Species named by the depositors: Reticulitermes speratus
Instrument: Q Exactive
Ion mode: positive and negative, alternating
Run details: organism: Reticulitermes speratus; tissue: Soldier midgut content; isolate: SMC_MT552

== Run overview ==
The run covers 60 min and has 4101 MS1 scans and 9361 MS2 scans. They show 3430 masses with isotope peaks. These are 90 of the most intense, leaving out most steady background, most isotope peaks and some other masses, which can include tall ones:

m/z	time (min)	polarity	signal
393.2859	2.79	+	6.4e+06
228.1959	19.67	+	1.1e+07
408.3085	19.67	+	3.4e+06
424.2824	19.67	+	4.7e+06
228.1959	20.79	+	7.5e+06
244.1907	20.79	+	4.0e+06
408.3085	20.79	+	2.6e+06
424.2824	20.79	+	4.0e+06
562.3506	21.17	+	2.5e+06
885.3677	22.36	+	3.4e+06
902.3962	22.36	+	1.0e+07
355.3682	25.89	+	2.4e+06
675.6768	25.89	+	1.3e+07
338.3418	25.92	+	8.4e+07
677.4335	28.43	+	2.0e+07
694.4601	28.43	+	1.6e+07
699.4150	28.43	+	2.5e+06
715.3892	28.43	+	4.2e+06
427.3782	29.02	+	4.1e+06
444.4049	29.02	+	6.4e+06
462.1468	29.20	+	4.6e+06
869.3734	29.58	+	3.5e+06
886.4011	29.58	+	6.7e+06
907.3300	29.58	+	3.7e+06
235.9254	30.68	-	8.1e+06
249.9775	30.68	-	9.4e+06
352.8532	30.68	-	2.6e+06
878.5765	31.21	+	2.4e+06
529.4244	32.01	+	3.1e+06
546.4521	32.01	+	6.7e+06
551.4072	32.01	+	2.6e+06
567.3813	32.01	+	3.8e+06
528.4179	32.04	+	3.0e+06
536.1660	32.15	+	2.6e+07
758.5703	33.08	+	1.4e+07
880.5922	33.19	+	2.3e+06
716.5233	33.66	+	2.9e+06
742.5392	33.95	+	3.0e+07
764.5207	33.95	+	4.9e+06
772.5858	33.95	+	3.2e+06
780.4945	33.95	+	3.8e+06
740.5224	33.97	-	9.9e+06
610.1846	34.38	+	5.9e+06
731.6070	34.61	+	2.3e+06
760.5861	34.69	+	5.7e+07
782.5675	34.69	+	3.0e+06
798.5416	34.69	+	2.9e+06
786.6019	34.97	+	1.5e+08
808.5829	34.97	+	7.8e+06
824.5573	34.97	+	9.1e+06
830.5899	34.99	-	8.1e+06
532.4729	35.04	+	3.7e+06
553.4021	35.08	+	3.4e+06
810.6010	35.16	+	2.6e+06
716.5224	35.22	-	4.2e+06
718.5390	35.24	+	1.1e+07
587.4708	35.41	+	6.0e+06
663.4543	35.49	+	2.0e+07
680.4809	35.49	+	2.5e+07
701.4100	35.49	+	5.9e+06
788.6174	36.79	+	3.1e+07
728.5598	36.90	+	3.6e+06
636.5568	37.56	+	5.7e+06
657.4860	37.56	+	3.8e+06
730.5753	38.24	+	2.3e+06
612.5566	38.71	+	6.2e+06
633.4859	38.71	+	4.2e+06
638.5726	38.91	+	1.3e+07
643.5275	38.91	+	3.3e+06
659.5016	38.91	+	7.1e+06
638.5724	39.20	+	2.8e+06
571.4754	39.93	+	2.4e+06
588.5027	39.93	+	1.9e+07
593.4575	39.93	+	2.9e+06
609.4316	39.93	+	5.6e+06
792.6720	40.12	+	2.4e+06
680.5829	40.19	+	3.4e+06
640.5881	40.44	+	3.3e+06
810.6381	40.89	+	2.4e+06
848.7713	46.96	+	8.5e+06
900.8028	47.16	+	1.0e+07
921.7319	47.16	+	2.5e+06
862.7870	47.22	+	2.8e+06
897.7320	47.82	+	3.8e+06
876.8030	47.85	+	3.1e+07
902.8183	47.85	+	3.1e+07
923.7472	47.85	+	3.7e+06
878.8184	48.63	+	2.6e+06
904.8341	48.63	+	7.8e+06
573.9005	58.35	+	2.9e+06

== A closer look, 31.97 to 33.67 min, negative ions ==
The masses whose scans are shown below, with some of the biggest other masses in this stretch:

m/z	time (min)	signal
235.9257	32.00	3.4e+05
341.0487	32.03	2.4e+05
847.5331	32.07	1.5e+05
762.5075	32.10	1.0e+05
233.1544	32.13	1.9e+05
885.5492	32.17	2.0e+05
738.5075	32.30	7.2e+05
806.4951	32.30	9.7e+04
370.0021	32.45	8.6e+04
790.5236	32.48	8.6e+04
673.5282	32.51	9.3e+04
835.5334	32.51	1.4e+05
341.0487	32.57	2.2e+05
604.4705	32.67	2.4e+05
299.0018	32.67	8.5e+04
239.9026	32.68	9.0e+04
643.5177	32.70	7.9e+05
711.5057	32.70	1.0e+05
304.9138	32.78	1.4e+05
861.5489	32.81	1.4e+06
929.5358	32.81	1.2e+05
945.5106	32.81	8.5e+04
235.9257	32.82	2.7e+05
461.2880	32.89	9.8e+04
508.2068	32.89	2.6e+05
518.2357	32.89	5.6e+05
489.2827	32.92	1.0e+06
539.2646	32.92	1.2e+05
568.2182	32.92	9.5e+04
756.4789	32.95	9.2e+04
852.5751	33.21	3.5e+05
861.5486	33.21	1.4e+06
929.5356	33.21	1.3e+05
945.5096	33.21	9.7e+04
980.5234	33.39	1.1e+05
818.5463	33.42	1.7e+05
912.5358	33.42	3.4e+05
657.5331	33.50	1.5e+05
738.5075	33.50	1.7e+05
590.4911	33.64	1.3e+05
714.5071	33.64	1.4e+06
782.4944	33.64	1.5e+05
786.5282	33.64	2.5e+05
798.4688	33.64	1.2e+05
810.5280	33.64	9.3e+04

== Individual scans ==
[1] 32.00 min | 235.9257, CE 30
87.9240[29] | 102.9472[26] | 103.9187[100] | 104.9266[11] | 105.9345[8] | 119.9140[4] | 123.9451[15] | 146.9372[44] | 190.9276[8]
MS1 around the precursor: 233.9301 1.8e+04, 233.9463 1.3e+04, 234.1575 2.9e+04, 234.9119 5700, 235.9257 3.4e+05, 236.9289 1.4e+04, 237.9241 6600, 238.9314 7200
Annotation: Likely inorganic or metal-containing ion. Estimated probability 0.80.

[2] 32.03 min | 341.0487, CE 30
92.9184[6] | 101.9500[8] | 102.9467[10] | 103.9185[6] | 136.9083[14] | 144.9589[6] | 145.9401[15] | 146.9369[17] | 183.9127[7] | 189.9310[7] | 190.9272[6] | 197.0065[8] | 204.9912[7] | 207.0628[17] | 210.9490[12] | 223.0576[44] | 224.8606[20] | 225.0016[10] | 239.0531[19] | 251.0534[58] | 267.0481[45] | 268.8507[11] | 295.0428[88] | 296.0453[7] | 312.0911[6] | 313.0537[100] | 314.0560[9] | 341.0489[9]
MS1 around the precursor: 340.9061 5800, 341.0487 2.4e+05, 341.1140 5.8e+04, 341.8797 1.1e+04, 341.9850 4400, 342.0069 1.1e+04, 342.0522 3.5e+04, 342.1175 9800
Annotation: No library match. No confident formula. Mass differences fit CO to 313.0537, C2H2O3 to 267.0481.

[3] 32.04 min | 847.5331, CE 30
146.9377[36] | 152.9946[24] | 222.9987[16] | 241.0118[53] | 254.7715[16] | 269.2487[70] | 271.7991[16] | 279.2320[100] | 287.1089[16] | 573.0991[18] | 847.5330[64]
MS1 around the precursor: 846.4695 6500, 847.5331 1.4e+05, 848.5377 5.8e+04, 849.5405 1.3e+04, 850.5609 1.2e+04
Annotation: Tentative composition C44H80O13P-. This scan alone may not settle the call.

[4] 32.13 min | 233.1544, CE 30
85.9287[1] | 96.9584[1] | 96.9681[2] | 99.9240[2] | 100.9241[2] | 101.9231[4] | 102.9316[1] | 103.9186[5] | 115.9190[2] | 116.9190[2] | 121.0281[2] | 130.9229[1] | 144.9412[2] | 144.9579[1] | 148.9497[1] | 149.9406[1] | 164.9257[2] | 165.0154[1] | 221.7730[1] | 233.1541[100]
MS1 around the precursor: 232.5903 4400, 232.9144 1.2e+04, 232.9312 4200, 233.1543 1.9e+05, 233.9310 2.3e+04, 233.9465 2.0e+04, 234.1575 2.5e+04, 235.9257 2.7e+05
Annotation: Likely inorganic or metal-containing ion. Estimated probability 0.80.

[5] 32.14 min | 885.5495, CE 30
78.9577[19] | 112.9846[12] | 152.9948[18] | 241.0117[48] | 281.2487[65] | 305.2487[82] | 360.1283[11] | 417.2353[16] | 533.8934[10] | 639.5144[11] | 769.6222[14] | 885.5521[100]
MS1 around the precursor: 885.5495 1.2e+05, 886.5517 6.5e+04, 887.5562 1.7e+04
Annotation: The fragments point to phosphatidylinositol: PI 18:1_20:3, C47H83O13P, [M-H]-. Chain lengths come from the fragments; sn-positions and double-bond positions are open.
Peak assignments: m/z 241.0117 C6H10O8P-; m/z 281.2487 C18H33O2-; m/z 305.2487 C20H33O2-; m/z 639.5144 C38H72O5P-; m/z 885.5521 precursor

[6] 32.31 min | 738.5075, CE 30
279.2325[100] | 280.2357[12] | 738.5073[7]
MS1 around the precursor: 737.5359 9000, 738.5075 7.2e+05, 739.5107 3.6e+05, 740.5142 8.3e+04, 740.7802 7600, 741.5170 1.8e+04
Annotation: Lipid: PE 18:2_18:2 (C41H74NO8P, [M-H]-).

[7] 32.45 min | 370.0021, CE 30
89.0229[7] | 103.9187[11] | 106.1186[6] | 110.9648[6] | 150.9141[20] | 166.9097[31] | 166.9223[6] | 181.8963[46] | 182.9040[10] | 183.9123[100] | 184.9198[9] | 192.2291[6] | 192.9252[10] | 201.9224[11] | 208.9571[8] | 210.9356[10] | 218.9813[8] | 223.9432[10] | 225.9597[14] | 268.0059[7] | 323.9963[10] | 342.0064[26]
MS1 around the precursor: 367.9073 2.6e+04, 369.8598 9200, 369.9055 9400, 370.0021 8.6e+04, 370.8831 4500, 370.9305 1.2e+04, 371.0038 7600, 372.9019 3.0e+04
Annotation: Likely inorganic or metal-containing ion. Estimated probability 0.80.

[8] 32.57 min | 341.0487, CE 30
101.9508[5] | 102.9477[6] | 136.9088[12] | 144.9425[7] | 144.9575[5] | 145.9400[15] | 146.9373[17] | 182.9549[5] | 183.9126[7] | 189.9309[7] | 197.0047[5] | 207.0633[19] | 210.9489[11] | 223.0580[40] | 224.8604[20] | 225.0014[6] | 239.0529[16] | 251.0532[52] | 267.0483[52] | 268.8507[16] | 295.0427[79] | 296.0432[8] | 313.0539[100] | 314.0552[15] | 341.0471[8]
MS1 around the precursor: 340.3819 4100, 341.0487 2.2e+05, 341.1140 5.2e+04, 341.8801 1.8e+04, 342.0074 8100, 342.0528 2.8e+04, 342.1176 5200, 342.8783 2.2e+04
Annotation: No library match. No confident formula. Mass differences fit CO to 313.0539, C2H2O3 to 267.0483.

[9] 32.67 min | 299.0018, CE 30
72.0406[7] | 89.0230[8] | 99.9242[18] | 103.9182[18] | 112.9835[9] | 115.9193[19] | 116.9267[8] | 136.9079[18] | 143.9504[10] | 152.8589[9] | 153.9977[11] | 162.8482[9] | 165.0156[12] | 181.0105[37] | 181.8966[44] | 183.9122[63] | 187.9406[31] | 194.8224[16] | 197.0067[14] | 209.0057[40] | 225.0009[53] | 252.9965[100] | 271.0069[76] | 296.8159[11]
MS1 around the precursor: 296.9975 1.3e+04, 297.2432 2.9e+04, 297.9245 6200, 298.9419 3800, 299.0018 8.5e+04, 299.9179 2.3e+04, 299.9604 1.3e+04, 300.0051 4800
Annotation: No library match. No confident formula. Mass differences fit CO to 271.0069, CH2O2 to 252.9965.

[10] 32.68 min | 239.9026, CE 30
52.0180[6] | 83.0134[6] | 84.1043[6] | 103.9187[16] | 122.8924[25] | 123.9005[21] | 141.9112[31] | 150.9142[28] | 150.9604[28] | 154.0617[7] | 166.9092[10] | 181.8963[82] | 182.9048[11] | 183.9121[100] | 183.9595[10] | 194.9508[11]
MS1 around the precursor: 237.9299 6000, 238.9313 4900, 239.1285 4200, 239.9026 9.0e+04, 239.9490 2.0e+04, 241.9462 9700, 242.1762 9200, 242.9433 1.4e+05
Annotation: Likely inorganic or metal-containing ion. Estimated probability 0.80.

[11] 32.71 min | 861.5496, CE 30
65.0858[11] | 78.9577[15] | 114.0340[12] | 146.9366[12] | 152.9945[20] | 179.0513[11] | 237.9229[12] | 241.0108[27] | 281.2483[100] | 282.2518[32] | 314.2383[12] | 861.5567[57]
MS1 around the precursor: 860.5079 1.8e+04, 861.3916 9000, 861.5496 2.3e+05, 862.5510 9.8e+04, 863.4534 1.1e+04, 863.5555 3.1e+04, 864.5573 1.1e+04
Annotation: Ion formula C45H82O13P-; adduct and structure open.

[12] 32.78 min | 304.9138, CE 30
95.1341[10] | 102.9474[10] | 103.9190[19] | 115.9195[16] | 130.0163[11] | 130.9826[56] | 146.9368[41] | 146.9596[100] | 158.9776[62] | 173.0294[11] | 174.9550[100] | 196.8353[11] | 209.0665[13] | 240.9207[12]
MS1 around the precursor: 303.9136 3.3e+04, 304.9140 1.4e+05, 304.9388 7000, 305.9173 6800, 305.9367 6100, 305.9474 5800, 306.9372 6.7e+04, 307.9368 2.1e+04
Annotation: Likely inorganic or metal-containing ion. Estimated probability 0.80.

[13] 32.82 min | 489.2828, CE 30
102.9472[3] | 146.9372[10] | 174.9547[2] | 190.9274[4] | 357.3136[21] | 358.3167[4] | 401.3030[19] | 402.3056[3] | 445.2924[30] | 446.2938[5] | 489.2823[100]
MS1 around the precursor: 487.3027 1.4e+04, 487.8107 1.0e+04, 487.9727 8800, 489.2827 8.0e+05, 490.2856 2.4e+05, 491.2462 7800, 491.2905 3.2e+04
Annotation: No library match. Formula candidates: C23H41N2O9- 0.12.

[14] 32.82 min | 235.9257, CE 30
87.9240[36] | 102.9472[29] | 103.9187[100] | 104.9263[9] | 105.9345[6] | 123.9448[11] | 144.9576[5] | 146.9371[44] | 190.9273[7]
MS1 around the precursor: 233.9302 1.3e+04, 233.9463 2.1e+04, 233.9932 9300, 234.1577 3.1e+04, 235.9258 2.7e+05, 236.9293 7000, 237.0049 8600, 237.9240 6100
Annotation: Likely inorganic or metal-containing ion. Estimated probability 0.80.

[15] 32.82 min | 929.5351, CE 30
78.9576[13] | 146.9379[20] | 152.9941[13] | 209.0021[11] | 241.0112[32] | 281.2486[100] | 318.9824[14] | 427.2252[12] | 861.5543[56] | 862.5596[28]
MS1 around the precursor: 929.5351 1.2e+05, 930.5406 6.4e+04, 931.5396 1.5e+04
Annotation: Probably PI 36:2, C45H83O13P, as [M-H+HCOONa]-. This ion alone may not settle the call. Estimated probability 0.87.
Peak assignments: m/z 152.9941 CH7NaO5P-; m/z 209.0021 C9H6O4P-; m/z 241.0112 C4H11NaO8P-; m/z 281.2486 C18H33O2-; m/z 427.2252 C20H37NaO6P-; m/z 861.5543 C45H82O13P- loss of CHNaO2; m/z 862.5596 C45H83O13P-•

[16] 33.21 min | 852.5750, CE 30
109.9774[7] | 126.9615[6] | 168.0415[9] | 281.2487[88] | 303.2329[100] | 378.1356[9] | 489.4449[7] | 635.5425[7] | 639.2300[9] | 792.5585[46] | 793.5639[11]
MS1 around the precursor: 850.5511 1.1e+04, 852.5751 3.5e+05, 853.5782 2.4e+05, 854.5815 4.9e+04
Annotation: PC 18:1_20:4, C46H82NO8P, [M+HCOO]-; phosphatidylcholine by its class-specific fragments. Chain lengths come from the fragments; sn-positions and double-bond positions are open.
Peak assignments: m/z 281.2487 C18H33O2-; m/z 303.2329 C20H31O2-; m/z 378.1356 C22H20NO5-; m/z 489.4449 C29H62O3P-; m/z 635.5425 C43H71O3-; m/z 792.5585 C45H79NO8P- loss of C2H4O2

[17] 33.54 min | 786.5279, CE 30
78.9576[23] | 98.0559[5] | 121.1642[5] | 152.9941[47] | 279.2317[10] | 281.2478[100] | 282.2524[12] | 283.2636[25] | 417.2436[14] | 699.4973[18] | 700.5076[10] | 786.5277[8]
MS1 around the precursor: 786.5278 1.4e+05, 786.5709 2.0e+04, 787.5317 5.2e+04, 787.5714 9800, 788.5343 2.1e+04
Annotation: Fragments are those of a phosphatidylserine. Mass fits PS 18:1_18:1, C42H78NO10P, as [M-H]-. Chain lengths come from the fragments; sn-positions and double-bond positions are open.
Peak assignments: m/z 417.2436 C21H38O6P-; m/z 699.4973 C39H72O8P- loss of C3H5NO2; m/z 786.5277 precursor

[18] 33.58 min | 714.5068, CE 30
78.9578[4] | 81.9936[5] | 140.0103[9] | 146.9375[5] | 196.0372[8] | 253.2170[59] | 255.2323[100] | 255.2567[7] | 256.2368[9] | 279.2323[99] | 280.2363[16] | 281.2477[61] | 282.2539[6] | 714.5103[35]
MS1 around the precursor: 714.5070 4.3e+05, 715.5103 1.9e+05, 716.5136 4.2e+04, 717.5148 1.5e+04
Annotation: Level 3: PE 16:0_18:2 | C39H74NO8P | [M-H]-.
Peak assignments: m/z 81.9936 C3NO2-; m/z 714.5103 precursor

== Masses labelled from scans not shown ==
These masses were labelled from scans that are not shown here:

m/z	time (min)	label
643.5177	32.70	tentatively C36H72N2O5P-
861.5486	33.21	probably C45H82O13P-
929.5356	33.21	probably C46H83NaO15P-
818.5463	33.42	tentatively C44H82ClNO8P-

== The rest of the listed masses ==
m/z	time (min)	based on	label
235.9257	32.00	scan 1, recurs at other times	probably an inorganic or metal-containing ion (perhaps background, or a peak's tail)
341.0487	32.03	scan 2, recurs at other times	unlabelled (perhaps background, or a peak's tail)
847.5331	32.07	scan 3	tentatively C44H80O13P-
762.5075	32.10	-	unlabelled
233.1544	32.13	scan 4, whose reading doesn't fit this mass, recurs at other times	unlabelled (perhaps background, or a peak's tail)
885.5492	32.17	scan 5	PI 18:1_20:3, C47H83O13P [M-H]-
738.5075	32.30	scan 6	PE 18:2_18:2, C41H74NO8P [M-H]-
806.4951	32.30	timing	probably [M-H+HCOONa]- of the molecule that gives 738.5075 (PE 18:2_18:2)
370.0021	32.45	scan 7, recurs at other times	probably an inorganic or metal-containing ion (perhaps background, or a peak's tail)
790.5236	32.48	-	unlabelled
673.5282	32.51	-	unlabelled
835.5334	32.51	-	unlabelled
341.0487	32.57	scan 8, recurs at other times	unlabelled (perhaps background, or a peak's tail)
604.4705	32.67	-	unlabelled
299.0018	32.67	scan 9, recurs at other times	unlabelled (perhaps background, or a peak's tail)
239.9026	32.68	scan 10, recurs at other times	probably an inorganic or metal-containing ion (perhaps background, or a peak's tail)
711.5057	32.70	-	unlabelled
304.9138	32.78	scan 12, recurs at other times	probably an inorganic or metal-containing ion (perhaps background, or a peak's tail)
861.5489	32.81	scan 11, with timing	probably [M-H]- of the molecule that gives 929.5358 (likely PI 36:2)
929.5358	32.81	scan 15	likely PI 36:2, C45H83O13P [M-H+HCOONa]-
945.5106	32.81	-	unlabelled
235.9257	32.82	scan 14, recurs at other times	probably an inorganic or metal-containing ion (perhaps background, or a peak's tail)
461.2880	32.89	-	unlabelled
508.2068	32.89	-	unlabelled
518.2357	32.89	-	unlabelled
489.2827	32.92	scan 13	unlabelled
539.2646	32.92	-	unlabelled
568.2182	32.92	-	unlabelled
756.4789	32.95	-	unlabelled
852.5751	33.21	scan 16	PC 18:1_20:4, C46H82NO8P [M+HCOO]-
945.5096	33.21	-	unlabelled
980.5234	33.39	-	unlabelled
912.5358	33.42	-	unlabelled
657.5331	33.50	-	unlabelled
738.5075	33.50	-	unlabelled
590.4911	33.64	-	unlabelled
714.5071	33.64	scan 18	PE 16:0_18:2, C39H74NO8P [M-H]-
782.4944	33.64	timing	probably [M-H+HCOONa]- of the molecule that gives 714.5071 (PE 16:0_18:2)
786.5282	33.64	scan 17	PS 18:1_18:1, C42H78NO10P [M-H]-
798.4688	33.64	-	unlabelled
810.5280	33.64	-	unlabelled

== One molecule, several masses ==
- At 32.30 min, 2 masses probably come from one molecule, PE 18:2_18:2 (C41H74NO8P): 738.5075 [M-H]- and 806.4951 [M-H+HCOONa]-.
- At 32.81 min, 2 masses probably come from one molecule, likely PI 36:2 (C45H83O13P): 929.5358 [M-H+HCOONa]- and 861.5489 [M-H]-.
- At 33.64 min, 2 masses probably come from one molecule, PE 16:0_18:2 (C39H74NO8P): 714.5071 [M-H]- and 782.4944 [M-H+HCOONa]-.